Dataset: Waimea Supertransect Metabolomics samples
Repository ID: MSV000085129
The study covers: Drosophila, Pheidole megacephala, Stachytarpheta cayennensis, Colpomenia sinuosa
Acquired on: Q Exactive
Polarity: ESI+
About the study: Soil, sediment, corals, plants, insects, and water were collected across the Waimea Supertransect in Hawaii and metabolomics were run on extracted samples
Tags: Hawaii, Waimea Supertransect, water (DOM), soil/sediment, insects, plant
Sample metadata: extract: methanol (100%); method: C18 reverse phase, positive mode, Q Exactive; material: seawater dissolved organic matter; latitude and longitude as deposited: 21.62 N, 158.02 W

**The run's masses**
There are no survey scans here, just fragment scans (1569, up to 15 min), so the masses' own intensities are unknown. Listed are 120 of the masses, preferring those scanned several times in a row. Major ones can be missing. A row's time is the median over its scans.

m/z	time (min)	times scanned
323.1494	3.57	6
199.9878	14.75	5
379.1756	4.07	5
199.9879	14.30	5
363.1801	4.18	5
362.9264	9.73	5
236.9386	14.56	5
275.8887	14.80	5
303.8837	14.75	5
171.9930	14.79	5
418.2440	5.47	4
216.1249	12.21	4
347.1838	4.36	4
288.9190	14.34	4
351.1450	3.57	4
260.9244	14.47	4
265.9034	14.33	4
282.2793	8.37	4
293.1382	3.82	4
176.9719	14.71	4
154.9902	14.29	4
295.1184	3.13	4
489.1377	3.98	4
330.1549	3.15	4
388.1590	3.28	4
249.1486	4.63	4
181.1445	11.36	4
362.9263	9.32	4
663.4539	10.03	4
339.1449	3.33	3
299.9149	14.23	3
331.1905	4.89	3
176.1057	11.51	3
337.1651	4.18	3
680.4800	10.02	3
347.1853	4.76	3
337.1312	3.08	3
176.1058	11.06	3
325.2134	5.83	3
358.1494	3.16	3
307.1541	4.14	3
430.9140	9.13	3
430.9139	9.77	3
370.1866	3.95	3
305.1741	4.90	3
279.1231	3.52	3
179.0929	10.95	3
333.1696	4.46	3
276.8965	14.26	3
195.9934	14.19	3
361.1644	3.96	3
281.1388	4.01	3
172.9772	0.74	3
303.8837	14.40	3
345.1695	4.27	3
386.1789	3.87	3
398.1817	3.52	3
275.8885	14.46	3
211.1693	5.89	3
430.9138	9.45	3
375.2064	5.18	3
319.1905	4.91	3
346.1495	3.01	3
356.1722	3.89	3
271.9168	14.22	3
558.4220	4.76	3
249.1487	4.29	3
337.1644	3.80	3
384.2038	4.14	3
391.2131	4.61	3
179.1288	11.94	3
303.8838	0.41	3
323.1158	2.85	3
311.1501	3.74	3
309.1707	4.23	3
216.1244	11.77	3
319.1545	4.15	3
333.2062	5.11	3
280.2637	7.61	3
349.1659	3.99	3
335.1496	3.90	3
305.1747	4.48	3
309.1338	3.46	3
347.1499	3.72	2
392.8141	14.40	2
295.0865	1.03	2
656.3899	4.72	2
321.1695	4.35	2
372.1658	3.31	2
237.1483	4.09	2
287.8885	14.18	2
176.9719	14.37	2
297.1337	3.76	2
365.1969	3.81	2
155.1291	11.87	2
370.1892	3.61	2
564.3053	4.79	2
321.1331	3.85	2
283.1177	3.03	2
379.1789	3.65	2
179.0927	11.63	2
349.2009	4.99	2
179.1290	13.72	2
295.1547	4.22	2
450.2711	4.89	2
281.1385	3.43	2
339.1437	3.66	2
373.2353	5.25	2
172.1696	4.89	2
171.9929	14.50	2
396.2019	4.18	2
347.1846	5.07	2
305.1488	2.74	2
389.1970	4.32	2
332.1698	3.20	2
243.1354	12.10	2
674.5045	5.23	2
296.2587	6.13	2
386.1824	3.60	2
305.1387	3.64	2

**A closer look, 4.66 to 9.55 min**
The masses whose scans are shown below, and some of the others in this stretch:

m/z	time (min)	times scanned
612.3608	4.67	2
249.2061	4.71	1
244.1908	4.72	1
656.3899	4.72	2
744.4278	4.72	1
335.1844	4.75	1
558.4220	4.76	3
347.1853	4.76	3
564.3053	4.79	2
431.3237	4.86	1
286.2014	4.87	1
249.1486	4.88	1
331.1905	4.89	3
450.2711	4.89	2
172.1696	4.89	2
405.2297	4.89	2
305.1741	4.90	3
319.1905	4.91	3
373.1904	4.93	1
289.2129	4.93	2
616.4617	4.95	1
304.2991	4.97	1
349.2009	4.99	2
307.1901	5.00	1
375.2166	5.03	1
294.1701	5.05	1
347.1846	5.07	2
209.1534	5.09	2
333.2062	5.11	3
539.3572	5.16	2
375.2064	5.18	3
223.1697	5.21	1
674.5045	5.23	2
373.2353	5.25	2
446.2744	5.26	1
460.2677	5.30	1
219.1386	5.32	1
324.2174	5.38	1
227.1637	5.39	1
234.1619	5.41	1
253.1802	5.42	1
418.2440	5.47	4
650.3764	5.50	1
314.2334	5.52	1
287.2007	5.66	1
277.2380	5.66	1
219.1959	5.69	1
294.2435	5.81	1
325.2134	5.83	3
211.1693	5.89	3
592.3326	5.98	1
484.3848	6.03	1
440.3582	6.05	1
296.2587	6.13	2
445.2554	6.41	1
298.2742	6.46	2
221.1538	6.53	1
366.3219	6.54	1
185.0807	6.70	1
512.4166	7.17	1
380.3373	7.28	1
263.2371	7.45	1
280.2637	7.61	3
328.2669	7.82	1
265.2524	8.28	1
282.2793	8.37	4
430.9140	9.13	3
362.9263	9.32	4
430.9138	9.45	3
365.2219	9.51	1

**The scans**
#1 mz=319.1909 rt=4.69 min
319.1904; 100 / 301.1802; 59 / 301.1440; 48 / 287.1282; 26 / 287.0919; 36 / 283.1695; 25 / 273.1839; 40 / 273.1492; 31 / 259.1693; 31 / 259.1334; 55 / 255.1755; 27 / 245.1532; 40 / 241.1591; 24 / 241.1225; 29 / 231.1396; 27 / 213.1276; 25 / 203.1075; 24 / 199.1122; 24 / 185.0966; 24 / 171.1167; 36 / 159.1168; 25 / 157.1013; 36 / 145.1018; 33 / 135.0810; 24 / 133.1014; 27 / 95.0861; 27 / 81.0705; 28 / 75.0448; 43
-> Composition C19H27O4+; not identified further.
Annotated peaks:
  319.1904 = precursor
  301.1802 = C19H25O3+ loss of H2O
  283.1695 = C19H23O2+ loss of 2 H2O
  273.1492 = C17H21O3+ loss of C2H6O
  259.1693 = C17H23O2+ loss of C2H4O2
  259.1334 = C16H19O3+ loss of C3H8O
  255.1755 = C18H23O+ loss of CH2O2 + H2O
  245.1532 = C16H21O2+ loss of C3H6O2
  241.1591 = C17H21O+ loss of C2H6O3
  241.1225 = C16H17O2+
  231.1396 = C15H19O2+ loss of C4H8O2
  213.1276 = C15H17O+
  203.1075 = C13H15O2+
  199.1122 = C14H15O+
  185.0966 = C13H13O+
  171.1167 = C13H15+
  159.1168 = C12H15+
  157.1013 = C12H13+
  145.1018 = C11H13+
  135.0810 = C9H11O+
  133.1014 = C10H13+
  95.0861 = C7H11+
  81.0705 = C6H9+
  75.0448 = C3H7O2+

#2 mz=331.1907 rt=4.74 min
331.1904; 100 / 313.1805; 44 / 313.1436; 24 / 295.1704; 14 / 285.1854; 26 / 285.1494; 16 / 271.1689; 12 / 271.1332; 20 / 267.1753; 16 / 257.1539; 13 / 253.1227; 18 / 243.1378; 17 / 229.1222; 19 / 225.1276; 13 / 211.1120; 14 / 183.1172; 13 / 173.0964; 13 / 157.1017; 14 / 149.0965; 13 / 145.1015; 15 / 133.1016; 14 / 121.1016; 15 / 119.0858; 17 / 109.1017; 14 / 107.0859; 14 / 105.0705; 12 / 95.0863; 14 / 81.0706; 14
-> Composition C20H27O4+; not identified further.
Annotated peaks:
  331.1904 = precursor
  313.1805 = C20H25O3+ loss of H2O
  295.1704 = C20H23O2+ loss of 2 H2O
  285.1854 = C19H25O2+ loss of CH2O2
  285.1494 = C18H21O3+ loss of C2H6O
  271.1689 = C18H23O2+ loss of C2H4O2
  271.1332 = C17H19O3+ loss of C3H8O
  267.1753 = C19H23O+ loss of CH2O2 + H2O
  257.1539 = C17H21O2+ loss of C3H6O2
  253.1227 = C17H17O2+
  243.1378 = C16H19O2+ loss of C4H8O2
  229.1222 = C15H17O2+
  225.1276 = C16H17O+
  211.1120 = C15H15O+
  183.1172 = C14H15+
  173.0964 = C12H13O+
  157.1017 = C12H13+
  149.0965 = C10H13O+
  145.1015 = C11H13+
  133.1016 = C10H13+
  121.1016 = C9H13+
  119.0858 = C9H11+
  109.1017 = C8H13+
  107.0859 = C8H11+
  105.0705 = C8H9+
  95.0863 = C7H11+
  81.0706 = C6H9+

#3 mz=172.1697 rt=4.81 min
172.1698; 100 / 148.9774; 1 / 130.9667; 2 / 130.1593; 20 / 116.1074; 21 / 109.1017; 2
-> Ion C10H22NO+, likely [M+H]+ of C10H21NO; structure open. Class: Carboxylic acids and derivatives.
Candidates for C10H21NO [M+H]+, with the chance of each:
  0.17 N,N-Dibutylacetamide, CCCCN(CCCC)C(C)=O
  0.83 none of these
Annotated peaks:
  172.1698 = precursor
  130.1593 = C8H20N+ loss of C2H2O
  116.1074 = C6H14NO+ loss of C4H8
  109.1017 = C8H13+

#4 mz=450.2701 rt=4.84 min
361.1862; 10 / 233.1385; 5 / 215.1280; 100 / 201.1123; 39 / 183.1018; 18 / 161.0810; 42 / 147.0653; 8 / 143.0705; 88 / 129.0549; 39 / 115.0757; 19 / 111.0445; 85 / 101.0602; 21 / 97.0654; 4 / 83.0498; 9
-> Ion C21H40NO9+, likely [M+NH4]+ of C21H36O9; structure open.
Annotated peaks:
  361.1862 = C17H29O8+ loss of C4H11NO
  233.1385 = C11H21O5+
  215.1280 = C11H19O4+
  201.1123 = C10H17O4+
  183.1018 = C10H15O3+
  161.0810 = C7H13O4+
  147.0653 = C6H11O4+
  143.0705 = C7H11O3+
  129.0549 = C6H9O3+
  115.0757 = C6H11O2+
  111.0445 = C6H7O2+
  101.0602 = C5H9O2+
  97.0654 = C6H9O+
  83.0498 = C5H7O+

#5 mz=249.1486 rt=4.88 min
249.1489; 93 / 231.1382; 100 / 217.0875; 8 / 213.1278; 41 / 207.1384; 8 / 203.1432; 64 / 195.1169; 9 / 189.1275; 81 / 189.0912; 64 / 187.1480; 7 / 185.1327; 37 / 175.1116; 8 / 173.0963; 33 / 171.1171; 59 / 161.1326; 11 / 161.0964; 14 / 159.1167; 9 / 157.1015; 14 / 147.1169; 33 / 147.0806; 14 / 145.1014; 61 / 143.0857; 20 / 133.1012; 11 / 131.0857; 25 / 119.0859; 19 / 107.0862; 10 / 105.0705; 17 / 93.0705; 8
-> Composition C15H21O3+; not identified further. Class: Prenol lipids.
Annotated peaks:
  249.1489 = precursor
  231.1382 = C15H19O2+ loss of H2O
  213.1278 = C15H17O+ loss of 2 H2O
  207.1384 = C13H19O2+ loss of C2H2O
  203.1432 = C14H19O+ loss of CH2O2
  195.1169 = C15H15+ loss of 3 H2O
  189.1275 = C13H17O+ loss of C2H4O2
  189.0912 = C12H13O2+ loss of C3H8O
  187.1480 = C14H19+ loss of CH2O3
  185.1327 = C14H17+ loss of CH2O2 + H2O
  175.1116 = C12H15O+ loss of C3H6O2
  173.0963 = C12H13O+ loss of C3H8O2
  171.1171 = C13H15+ loss of C2H6O3
  161.1326 = C12H17+ loss of C3H4O3
  161.0964 = C11H13O+ loss of C4H8O2
  159.1167 = C12H15+ loss of C3H6O3
  157.1015 = C12H13+ loss of C3H8O3
  147.1169 = C11H15+
  147.0806 = C10H11O+
  145.1014 = C11H13+
  143.0857 = C11H11+
  133.1012 = C10H13+
  131.0857 = C10H11+
  119.0859 = C9H11+
  107.0862 = C8H11+
  105.0705 = C8H9+
  93.0705 = C7H9+

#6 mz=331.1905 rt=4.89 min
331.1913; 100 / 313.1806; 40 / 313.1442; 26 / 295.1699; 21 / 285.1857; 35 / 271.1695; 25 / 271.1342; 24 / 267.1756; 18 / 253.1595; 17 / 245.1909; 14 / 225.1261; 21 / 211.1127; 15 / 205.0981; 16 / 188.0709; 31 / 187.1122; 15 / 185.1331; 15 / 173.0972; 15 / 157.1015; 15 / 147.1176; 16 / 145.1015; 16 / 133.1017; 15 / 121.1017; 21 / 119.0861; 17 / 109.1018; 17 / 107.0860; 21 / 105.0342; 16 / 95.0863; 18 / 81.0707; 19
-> Composition C20H27O4+; not identified further.
Annotated peaks:
  331.1913 = precursor
  313.1806 = C20H25O3+ loss of H2O
  295.1699 = C20H23O2+ loss of 2 H2O
  285.1857 = C19H25O2+ loss of CH2O2
  271.1695 = C18H23O2+ loss of C2H4O2
  271.1342 = C17H19O3+ loss of C3H8O
  267.1756 = C19H23O+ loss of CH2O2 + H2O
  253.1595 = C18H21O+ loss of C2H6O3
  245.1909 = C17H25O+ loss of C3H2O3
  211.1127 = C15H15O+
  187.1122 = C13H15O+
  185.1331 = C14H17+
  173.0972 = C12H13O+
  157.1015 = C12H13+
  147.1176 = C11H15+
  145.1015 = C11H13+
  133.1017 = C10H13+
  121.1017 = C9H13+
  119.0861 = C9H11+
  109.1018 = C8H13+
  107.0860 = C8H11+
  105.0342 = C7H5O+
  95.0863 = C7H11+
  81.0707 = C6H9+

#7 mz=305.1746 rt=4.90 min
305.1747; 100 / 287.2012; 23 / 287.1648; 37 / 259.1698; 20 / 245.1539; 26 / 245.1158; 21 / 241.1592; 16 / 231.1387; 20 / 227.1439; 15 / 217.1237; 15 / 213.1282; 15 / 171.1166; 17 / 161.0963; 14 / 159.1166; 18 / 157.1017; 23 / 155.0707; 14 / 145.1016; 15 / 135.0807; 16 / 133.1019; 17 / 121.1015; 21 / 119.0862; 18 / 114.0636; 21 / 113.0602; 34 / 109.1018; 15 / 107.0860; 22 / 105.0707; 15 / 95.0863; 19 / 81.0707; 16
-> Composition C18H25O4+; not identified further.
Annotated peaks:
  305.1747 = precursor
  287.1648 = C18H23O3+ loss of H2O
  259.1698 = C17H23O2+ loss of CH2O2
  245.1539 = C16H21O2+ loss of C2H4O2
  241.1592 = C17H21O+ loss of CH2O2 + H2O
  231.1387 = C15H19O2+ loss of C3H6O2
  227.1439 = C16H19O+ loss of C2H6O3
  217.1237 = C14H17O2+ loss of C4H8O2
  213.1282 = C15H17O+ loss of C3H8O3
  171.1166 = C13H15+
  161.0963 = C11H13O+
  159.1166 = C12H15+
  157.1017 = C12H13+
  155.0707 = C8H11O3+
  145.1016 = C11H13+
  135.0807 = C9H11O+
  133.1019 = C10H13+
  121.1015 = C9H13+
  119.0862 = C9H11+
  113.0602 = C6H9O2+
  109.1018 = C8H13+
  107.0860 = C8H11+
  105.0707 = C8H9+
  95.0863 = C7H11+
  81.0707 = C6H9+

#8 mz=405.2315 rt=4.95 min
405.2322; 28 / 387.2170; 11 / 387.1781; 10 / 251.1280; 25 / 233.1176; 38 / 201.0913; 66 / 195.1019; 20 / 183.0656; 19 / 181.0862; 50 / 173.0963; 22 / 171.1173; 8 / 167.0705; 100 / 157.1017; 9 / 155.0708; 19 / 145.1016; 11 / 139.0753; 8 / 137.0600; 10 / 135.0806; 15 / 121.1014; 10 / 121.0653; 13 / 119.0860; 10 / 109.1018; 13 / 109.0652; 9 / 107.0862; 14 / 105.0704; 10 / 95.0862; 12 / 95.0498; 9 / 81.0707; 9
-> By mass alone: 171.1173 C13H15+, 157.1017 C12H13+, 145.1016 C11H13+, 121.1014 C9H13+, 119.0860 C9H11+, 109.1018 C8H13+, 107.0862 C8H11+, 105.0704 C8H9+, 95.0862 C7H11+, 95.0498 C6H7O+, 81.0707 C6H9+. No confident formula. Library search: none.

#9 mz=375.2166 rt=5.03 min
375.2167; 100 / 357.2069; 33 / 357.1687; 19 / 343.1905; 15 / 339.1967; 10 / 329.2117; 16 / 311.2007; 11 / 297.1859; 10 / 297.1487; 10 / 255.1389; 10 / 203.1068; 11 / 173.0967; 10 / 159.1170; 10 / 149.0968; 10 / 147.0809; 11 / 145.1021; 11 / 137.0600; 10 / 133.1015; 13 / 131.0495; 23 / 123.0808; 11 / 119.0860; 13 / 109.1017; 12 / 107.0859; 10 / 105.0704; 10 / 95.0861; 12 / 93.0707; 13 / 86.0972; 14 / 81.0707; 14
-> Mass differences fit H2O to 357.2069, CH4O to 343.1905, CH2O2 to 329.2117, CH2O2 + H2O to 311.2007. By mass alone: 159.1170 C12H15+, 149.0968 C10H13O+, 145.1021 C11H13+, 133.1015 C10H13+, 119.0860 C9H11+, 109.1017 C8H13+, 107.0859 C8H11+, 105.0704 C8H9+, 95.0861 C7H11+, 93.0707 C7H9+, 86.0972 C5H12N+, 81.0707 C6H9+. Possible markers: 86.0972 (leucine or isoleucine immonium). No confident formula. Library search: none.

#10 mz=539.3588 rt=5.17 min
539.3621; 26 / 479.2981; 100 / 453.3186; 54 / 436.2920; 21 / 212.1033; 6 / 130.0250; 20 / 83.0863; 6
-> Tentative composition C26H47N6O6+.
Annotated peaks:
  539.3621 = precursor
  479.2981 = C23H39N6O5+ loss of C3H8O
  453.3186 = C22H41N6O4+ loss of C4H6O2
  436.2920 = C22H38N5O4+
  212.1033 = C9H14N3O3+
  130.0250 = C3H4N3O3+
  83.0863 = C6H11+

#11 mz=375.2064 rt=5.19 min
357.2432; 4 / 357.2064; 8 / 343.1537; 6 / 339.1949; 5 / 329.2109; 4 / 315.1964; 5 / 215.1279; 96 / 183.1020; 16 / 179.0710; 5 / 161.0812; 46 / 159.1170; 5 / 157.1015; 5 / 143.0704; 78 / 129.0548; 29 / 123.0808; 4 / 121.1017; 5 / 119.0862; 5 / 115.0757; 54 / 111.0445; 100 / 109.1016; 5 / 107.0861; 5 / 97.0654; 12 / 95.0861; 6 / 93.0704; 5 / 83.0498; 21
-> By mass alone: 121.1017 C9H13+, 119.0862 C9H11+, 107.0861 C8H11+, 97.0654 C6H9O+, 95.0861 C7H11+, 93.0704 C7H9+, 83.0498 C5H7O+. Ranked ion formulas (unconfirmed): C16H31N4O4S+, score 0.09. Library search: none.

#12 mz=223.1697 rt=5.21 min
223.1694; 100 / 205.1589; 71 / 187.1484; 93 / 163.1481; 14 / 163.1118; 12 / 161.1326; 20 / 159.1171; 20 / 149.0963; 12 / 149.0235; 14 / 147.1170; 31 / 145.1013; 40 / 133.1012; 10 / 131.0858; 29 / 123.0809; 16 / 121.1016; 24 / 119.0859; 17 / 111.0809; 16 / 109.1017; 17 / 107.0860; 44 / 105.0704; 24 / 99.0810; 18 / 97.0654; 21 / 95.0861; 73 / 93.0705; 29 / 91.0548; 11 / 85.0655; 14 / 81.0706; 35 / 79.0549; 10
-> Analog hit: 5-hydroxyculmorin | CC1(C)C(O)CCC2(C)C3C(O)CC2(C)C(O)C31 | [M+H-H2O]+ | delta -14.0157 | -CH2. 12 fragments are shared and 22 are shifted. Ion formula C14H23O2+. The link is tentative.
Annotated peaks:
  223.1694 = precursor
  205.1589 = C14H21O+ loss of H2O
  187.1484 = C14H19+ loss of 2 H2O
  163.1481 = C12H19+ loss of C2H4O2
  163.1118 = C11H15O+ loss of C3H8O
  161.1326 = C12H17+ loss of C2H6O2
  159.1171 = C12H15+
  149.0963 = C10H13O+ loss of C4H10O
  147.1170 = C11H15+ loss of C3H8O2
  145.1013 = C11H13+
  133.1012 = C10H13+ loss of C4H10O2
  123.0809 = C8H11O+
  121.1016 = C9H13+
  119.0859 = C9H11+
  111.0809 = C7H11O+
  109.1017 = C8H13+
  107.0860 = C8H11+
  105.0704 = C8H9+
  99.0810 = C6H11O+
  97.0654 = C6H9O+
  95.0861 = C7H11+
  93.0705 = C7H9+
  91.0548 = C7H7+
  85.0655 = C5H9O+
  81.0706 = C6H9+
  79.0549 = C6H7+

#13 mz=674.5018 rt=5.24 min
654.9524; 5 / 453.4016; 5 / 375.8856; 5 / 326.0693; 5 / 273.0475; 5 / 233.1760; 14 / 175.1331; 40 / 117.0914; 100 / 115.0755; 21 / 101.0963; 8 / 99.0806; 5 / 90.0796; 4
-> [M+NH4]+ of C33H68O12; best candidate, uncertain: PPG (11), CC(O)COC(C)COC(C)COC(C)COC(C)COC(C)COC(C)COC(C)COC(C)COC(C)COC(C)CO. Class: Organooxygen compounds.
Candidates for C33H68O12 [M+NH4]+, with the chance of each:
  0.70 PPG (11), CC(O)COC(C)COC(C)COC(C)COC(C)COC(C)COC(C)COC(C)COC(C)COC(C)COC(C)CO
  0.30 none of these
Annotated peaks:
  273.0475 = C7H13O11+
  233.1760 = C12H25O4+
  175.1331 = C9H19O3+
  117.0914 = C6H13O2+
  115.0755 = C6H11O2+
  101.0963 = C6H13O+
  99.0806 = C6H11O+

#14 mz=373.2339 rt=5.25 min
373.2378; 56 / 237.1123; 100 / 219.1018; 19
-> A weak lead: MG 18:4, C21H34O4, [M+Na]+. Another ion of the same compound would help confirm this.
Annotated peaks:
  373.2378 = precursor
  237.1123 = C13H17O4+
  219.1018 = C13H15O3+

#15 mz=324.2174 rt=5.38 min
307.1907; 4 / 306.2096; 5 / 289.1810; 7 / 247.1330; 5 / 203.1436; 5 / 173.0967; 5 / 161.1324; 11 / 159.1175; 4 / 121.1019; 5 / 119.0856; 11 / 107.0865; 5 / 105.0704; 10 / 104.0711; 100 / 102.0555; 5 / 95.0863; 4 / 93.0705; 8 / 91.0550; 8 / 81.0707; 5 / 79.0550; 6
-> Ion C18H30NO4+, likely [M+H]+ of C18H29NO4; structure open.
Annotated peaks:
  307.1907 = C18H27O4+ loss of NH3
  289.1810 = C18H25O3+ loss of H2O + NH3
  247.1330 = C15H19O3+
  203.1436 = C14H19O+
  173.0967 = C12H13O+
  161.1324 = C12H17+
  159.1175 = C12H15+
  121.1019 = C9H13+
  119.0856 = C9H11+
  107.0865 = C8H11+
  105.0704 = C8H9+
  104.0711 = C4H10NO2+
  102.0555 = C4H8NO2+
  95.0863 = C7H11+
  93.0705 = C7H9+
  91.0550 = C7H7+
  81.0707 = C6H9+
  79.0550 = C6H7+

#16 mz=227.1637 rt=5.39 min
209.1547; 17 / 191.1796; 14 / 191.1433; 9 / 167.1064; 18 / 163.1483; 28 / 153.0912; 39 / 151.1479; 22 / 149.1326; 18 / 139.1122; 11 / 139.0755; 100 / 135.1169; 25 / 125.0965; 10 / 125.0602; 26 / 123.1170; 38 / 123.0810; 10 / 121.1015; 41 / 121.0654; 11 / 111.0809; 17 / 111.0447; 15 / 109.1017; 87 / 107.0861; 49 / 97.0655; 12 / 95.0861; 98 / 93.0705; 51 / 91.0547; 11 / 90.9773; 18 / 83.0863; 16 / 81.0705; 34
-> Composition C13H23O3+; not identified further.
Annotated peaks:
  209.1547 = C13H21O2+ loss of H2O
  191.1433 = C13H19O+ loss of 2 H2O
  167.1064 = C10H15O2+ loss of C3H8O
  163.1483 = C12H19+ loss of CH2O2 + H2O
  153.0912 = C9H13O2+ loss of C4H10O
  151.1479 = C11H19+ loss of C2H4O3
  149.1326 = C11H17+ loss of C2H6O3
  139.1122 = C9H15O+ loss of C4H8O2
  139.0755 = C8H11O2+ loss of C5H12O
  135.1169 = C10H15+ loss of C3H8O3
  125.0965 = C8H13O+
  125.0602 = C7H9O2+
  123.1170 = C9H15+
  123.0810 = C8H11O+
  121.1015 = C9H13+
  121.0654 = C8H9O+
  111.0809 = C7H11O+
  111.0447 = C6H7O2+
  109.1017 = C8H13+
  107.0861 = C8H11+
  97.0655 = C6H9O+
  95.0861 = C7H11+
  93.0705 = C7H9+
  91.0547 = C7H7+
  83.0863 = C6H11+
  81.0705 = C6H9+

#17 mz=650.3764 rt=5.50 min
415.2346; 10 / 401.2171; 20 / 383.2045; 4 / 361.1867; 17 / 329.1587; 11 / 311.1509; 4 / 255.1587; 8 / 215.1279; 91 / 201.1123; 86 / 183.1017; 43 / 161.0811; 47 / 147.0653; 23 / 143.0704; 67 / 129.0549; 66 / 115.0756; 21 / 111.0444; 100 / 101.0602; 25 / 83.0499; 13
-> Ion C31H56NO13+, likely [M+NH4]+ of C31H52O13; structure open.
Annotated peaks:
  415.2346 = C21H35O8+
  401.2171 = C20H33O8+
  361.1867 = C17H29O8+
  311.1509 = C16H23O6+
  255.1587 = C14H23O4+
  215.1279 = C11H19O4+
  201.1123 = C10H17O4+
  183.1017 = C10H15O3+
  161.0811 = C7H13O4+
  147.0653 = C6H11O4+
  143.0704 = C7H11O3+
  129.0549 = C6H9O3+
  115.0756 = C6H11O2+
  111.0444 = C6H7O2+
  101.0602 = C5H9O2+
  83.0499 = C5H7O+

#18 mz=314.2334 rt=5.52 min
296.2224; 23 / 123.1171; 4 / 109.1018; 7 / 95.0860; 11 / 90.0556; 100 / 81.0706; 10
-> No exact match. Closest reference: 3-hydroxydecanoyl alanine, CCCCCCCC(O)CC(=O)NC(C)C(=O)O ([M+H]+ 260.1856), shifted by +54.0470 (+C4H6). (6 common, 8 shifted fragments) Formula C17H31NO4, [M+H]+. Treat the relationship as a lead only.
Annotated peaks:
  296.2224 = C17H30NO3+ loss of H2O
  123.1171 = C9H15+
  109.1018 = C8H13+
  95.0860 = C7H11+
  90.0556 = C3H8NO2+
  81.0706 = C6H9+

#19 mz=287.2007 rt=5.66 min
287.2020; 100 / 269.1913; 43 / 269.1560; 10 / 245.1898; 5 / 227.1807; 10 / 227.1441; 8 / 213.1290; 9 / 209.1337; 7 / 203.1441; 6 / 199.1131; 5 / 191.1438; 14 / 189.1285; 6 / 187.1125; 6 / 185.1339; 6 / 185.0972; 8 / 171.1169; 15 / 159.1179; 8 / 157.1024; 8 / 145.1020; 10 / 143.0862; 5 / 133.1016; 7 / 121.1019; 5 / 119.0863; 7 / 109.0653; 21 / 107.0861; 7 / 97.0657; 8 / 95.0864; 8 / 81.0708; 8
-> Composition C19H27O2+; not identified further.
Annotated peaks:
  287.2020 = precursor
  269.1913 = C19H25O+ loss of H2O
  245.1898 = C17H25O+ loss of C2H2O
  227.1807 = C17H23+ loss of C2H4O2
  227.1441 = C16H19O+ loss of C3H8O
  213.1290 = C15H17O+ loss of C4H10O
  209.1337 = C16H17+
  203.1441 = C14H19O+ loss of C5H8O
  199.1131 = C14H15O+ loss of C5H12O
  191.1438 = C13H19O+ loss of C6H8O
  189.1285 = C13H17O+ loss of C6H10O
  187.1125 = C13H15O+
  185.1339 = C14H17+
  185.0972 = C13H13O+
  171.1169 = C13H15+
  159.1179 = C12H15+
  157.1024 = C12H13+
  145.1020 = C11H13+
  143.0862 = C11H11+
  133.1016 = C10H13+
  121.1019 = C9H13+
  119.0863 = C9H11+
  109.0653 = C7H9O+
  107.0861 = C8H11+
  97.0657 = C6H9O+
  95.0864 = C7H11+
  81.0708 = C6H9+

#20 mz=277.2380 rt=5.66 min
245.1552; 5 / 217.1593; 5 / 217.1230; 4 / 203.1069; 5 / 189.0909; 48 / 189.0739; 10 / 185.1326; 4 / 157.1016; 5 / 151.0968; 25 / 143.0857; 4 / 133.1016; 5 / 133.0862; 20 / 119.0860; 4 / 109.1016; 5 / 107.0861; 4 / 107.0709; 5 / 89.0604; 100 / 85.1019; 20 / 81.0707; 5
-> Ion C15H33O4+, likely [M+H]+ of C15H32O4; structure open.
Candidates for C15H32O4 [M+H]+, with the chance of each:
  0.42 2-[2-(2-nonoxyethoxy)ethoxy]ethanol, CCCCCCCCCOCCOCCOCCO
  0.58 none of these
Annotated peaks:
  151.0968 = C6H15O4+
  133.1016 = C10H13+
  119.0860 = C9H11+
  109.1016 = C8H13+
  107.0861 = C8H11+
  107.0709 = C4H11O3+
  85.1019 = C6H13+
  81.0707 = C6H9+

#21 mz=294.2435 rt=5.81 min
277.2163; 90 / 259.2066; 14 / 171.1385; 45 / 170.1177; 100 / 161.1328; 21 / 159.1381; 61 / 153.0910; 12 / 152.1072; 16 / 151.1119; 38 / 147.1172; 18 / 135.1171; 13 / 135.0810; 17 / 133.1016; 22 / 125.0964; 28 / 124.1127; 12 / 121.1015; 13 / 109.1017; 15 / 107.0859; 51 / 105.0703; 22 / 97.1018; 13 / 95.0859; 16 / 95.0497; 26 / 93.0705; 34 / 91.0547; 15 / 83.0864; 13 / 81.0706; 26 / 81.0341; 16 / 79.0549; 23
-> Composition C18H32NO2+; not identified further.
Annotated peaks:
  277.2163 = C18H29O2+ loss of NH3
  259.2066 = C18H27O+ loss of H2O + NH3
  171.1385 = C10H19O2+
  170.1177 = C9H16NO2+
  161.1328 = C12H17+
  159.1381 = C9H19O2+
  153.0910 = C9H13O2+
  152.1072 = C9H14NO+
  151.1119 = C10H15O+
  147.1172 = C11H15+
  135.1171 = C10H15+
  135.0810 = C9H11O+
  133.1016 = C10H13+
  125.0964 = C8H13O+
  124.1127 = C8H14N+
  121.1015 = C9H13+
  109.1017 = C8H13+
  107.0859 = C8H11+
  105.0703 = C8H9+
  97.1018 = C7H13+
  95.0859 = C7H11+
  95.0497 = C6H7O+
  93.0705 = C7H9+
  91.0547 = C7H7+
  83.0864 = C6H11+
  81.0706 = C6H9+
  81.0341 = C5H5O+
  79.0549 = C6H7+

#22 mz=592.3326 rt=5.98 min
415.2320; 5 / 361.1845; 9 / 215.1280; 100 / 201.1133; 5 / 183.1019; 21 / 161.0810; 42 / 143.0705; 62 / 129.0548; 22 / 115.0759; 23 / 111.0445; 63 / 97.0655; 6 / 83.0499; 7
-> Ion C28H50NO12+, likely [M+NH4]+ of C28H46O12; structure open.
Annotated peaks:
  415.2320 = C21H35O8+
  215.1280 = C11H19O4+
  201.1133 = C10H17O4+
  183.1019 = C10H15O3+
  161.0810 = C7H13O4+
  143.0705 = C7H11O3+
  129.0548 = C6H9O3+
  115.0759 = C6H11O2+
  111.0445 = C6H7O2+
  97.0655 = C6H9O+
  83.0499 = C5H7O+

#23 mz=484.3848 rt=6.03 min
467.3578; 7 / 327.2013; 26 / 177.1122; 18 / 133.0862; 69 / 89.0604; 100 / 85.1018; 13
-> Ion C24H54NO8+, likely [M+NH4]+ of C24H50O8; structure open. Class: Organooxygen compounds.
Candidates for C24H50O8 [M+NH4]+, with the chance of each:
  0.56 CCCCCCCCCCOCCOCCOCCOCCOCCOCCOCCO
  0.44 none of these
Annotated peaks:
  467.3578 = C24H51O8+ loss of NH3
  327.2013 = C14H31O8+
  177.1122 = C8H17O4+
  133.0862 = C6H13O3+
  89.0604 = C4H9O2+
  85.1018 = C6H13+

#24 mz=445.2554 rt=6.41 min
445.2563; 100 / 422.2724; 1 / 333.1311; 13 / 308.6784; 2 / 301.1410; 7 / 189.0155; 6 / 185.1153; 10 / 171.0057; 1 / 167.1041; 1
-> Ion C24H38NaO6+, likely [M+Na]+ of C24H38O6; structure open.
Annotated peaks:
  445.2563 = precursor
  333.1311 = C16H22NaO6+
  301.1410 = C16H22NaO4+
  189.0155 = C8H6NaO4+
  185.1153 = C8H18NaO3+
  167.1041 = C8H16NaO2+

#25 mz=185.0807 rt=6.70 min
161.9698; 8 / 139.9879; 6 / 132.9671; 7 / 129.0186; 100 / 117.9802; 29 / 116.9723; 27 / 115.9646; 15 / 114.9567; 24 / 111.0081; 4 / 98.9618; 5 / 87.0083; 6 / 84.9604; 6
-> Composition C9H13O4+; not identified further. May be an in-source fragment.
Annotated peaks:
  129.0186 = C5H5O4+ loss of C4H8
  111.0081 = C5H3O3+ loss of C4H10O
  87.0083 = C3H3O3+ loss of C6H10O

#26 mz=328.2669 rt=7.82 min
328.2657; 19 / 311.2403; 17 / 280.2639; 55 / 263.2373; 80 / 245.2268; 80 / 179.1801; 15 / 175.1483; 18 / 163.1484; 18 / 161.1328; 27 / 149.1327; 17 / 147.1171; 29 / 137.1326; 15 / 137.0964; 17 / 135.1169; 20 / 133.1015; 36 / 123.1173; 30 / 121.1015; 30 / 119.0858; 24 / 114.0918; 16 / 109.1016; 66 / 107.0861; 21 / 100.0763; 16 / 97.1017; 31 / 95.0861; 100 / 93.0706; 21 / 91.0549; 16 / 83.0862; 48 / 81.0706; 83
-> C19H38NOS+ fits the precursor's mass; [M+H]+ of C19H37NOS. Structure not assigned.
Annotated peaks:
  328.2657 = precursor
  311.2403 = C19H35OS+ loss of NH3
  280.2639 = C18H34NO+ loss of CH4S
  263.2373 = C18H31O+
  245.2268 = C18H29+
  179.1801 = C13H23+
  175.1483 = C13H19+
  163.1484 = C12H19+
  161.1328 = C12H17+
  149.1327 = C11H17+
  147.1171 = C11H15+
  137.1326 = C10H17+
  137.0964 = C9H13O+
  135.1169 = C10H15+
  133.1015 = C10H13+
  123.1173 = C9H15+
  121.1015 = C9H13+
  119.0858 = C9H11+
  114.0918 = C6H12NO+
  109.1016 = C8H13+
  107.0861 = C8H11+
  100.0763 = C5H10NO+
  97.1017 = C7H13+
  95.0861 = C7H11+
  93.0706 = C7H9+
  91.0549 = C7H7+
  83.0862 = C6H11+
  81.0706 = C6H9+

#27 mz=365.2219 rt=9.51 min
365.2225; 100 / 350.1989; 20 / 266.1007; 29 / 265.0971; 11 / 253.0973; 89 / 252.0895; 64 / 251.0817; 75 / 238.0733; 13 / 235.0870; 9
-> Ion C23H29N2O2+, likely [M+H]+ of C23H28N2O2; structure open. Class: Anthracenes.
Candidates for C23H28N2O2 [M+H]+, with the chance of each:
  0.47 1-(methylamino)-4-(octylamino)anthracene-9,10-dione, CCCCCCCCNc1ccc(NC)c2c1C(=O)c1ccccc1C2=O
  0.18 1-(2-ethylhexylamino)-4-(methylamino)anthracene-9,10-dione, CCCCC(CC)CNc1ccc(NC)c2c1C(=O)c1ccccc1C2=O
  0.35 none of these
Annotated peaks:
  365.2225 = precursor
  350.1989 = C22H26N2O2+•
  265.0971 = C16H13N2O2+
  253.0973 = C15H13N2O2+
  252.0895 = C15H12N2O2+•
  251.0817 = C15H11N2O2+
  238.0733 = C14H10N2O2+•
  235.0870 = C15H11N2O+

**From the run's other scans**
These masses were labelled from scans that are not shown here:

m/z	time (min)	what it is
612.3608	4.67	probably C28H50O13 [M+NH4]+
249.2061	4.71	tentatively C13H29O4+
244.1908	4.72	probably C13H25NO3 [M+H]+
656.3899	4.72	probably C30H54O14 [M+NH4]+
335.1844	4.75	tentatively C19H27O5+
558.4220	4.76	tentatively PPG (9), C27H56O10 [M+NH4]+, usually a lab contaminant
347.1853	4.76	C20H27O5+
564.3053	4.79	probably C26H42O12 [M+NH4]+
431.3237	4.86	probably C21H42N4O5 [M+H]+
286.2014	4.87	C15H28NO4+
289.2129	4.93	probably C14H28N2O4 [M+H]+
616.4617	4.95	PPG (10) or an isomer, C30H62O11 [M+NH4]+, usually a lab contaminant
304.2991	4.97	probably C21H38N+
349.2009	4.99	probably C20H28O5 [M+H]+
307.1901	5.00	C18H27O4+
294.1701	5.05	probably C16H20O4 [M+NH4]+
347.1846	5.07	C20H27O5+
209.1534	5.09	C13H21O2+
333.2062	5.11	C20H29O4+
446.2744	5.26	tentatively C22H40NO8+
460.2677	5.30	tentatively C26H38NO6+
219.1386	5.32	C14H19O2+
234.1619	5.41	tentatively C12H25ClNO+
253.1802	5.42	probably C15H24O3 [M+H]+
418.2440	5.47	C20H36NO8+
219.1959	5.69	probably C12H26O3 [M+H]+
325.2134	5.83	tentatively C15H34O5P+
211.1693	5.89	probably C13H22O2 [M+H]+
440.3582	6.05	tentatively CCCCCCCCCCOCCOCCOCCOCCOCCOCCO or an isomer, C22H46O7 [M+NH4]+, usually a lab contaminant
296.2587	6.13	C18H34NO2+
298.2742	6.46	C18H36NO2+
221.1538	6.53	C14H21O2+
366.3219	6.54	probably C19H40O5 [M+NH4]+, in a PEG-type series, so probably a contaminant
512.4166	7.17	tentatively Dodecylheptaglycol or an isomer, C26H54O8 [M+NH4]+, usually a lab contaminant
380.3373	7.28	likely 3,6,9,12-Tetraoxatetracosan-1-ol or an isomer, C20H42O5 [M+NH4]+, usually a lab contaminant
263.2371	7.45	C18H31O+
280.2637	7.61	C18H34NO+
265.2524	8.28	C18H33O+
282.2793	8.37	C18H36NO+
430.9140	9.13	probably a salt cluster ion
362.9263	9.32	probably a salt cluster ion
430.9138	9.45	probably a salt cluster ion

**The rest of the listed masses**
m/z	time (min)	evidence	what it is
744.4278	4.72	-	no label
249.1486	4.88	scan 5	C15H21O3+
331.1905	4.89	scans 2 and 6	C20H27O4+
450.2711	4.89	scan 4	probably C21H36O9 [M+NH4]+
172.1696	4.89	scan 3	probably C10H21NO [M+H]+
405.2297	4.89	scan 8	no label
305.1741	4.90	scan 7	C18H25O4+
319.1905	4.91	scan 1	C19H27O4+
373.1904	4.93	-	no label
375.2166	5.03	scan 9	no label
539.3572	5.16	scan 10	tentatively C26H47N6O6+
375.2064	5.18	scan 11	no label
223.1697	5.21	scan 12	C14H23O2+
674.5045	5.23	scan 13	tentatively PPG (11), C33H68O12 [M+NH4]+, usually a lab contaminant
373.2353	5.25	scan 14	tentatively MG 18:4, C21H34O4 [M+Na]+
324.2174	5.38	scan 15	probably C18H29NO4 [M+H]+
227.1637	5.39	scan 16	C13H23O3+
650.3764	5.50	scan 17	probably C31H52O13 [M+NH4]+
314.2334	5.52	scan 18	probably C17H31NO4 [M+H]+
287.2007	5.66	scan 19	C19H27O2+
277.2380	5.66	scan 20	probably C15H32O4 [M+H]+
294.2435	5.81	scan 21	C18H32NO2+
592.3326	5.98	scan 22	probably C28H46O12 [M+NH4]+
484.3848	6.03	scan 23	probably C24H50O8 [M+NH4]+, in a PEG-type series, so probably a contaminant
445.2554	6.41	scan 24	probably C24H38O6 [M+Na]+
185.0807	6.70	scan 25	probably C9H13O4+
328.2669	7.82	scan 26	probably C19H37NOS [M+H]+
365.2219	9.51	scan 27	probably C23H28N2O2 [M+H]+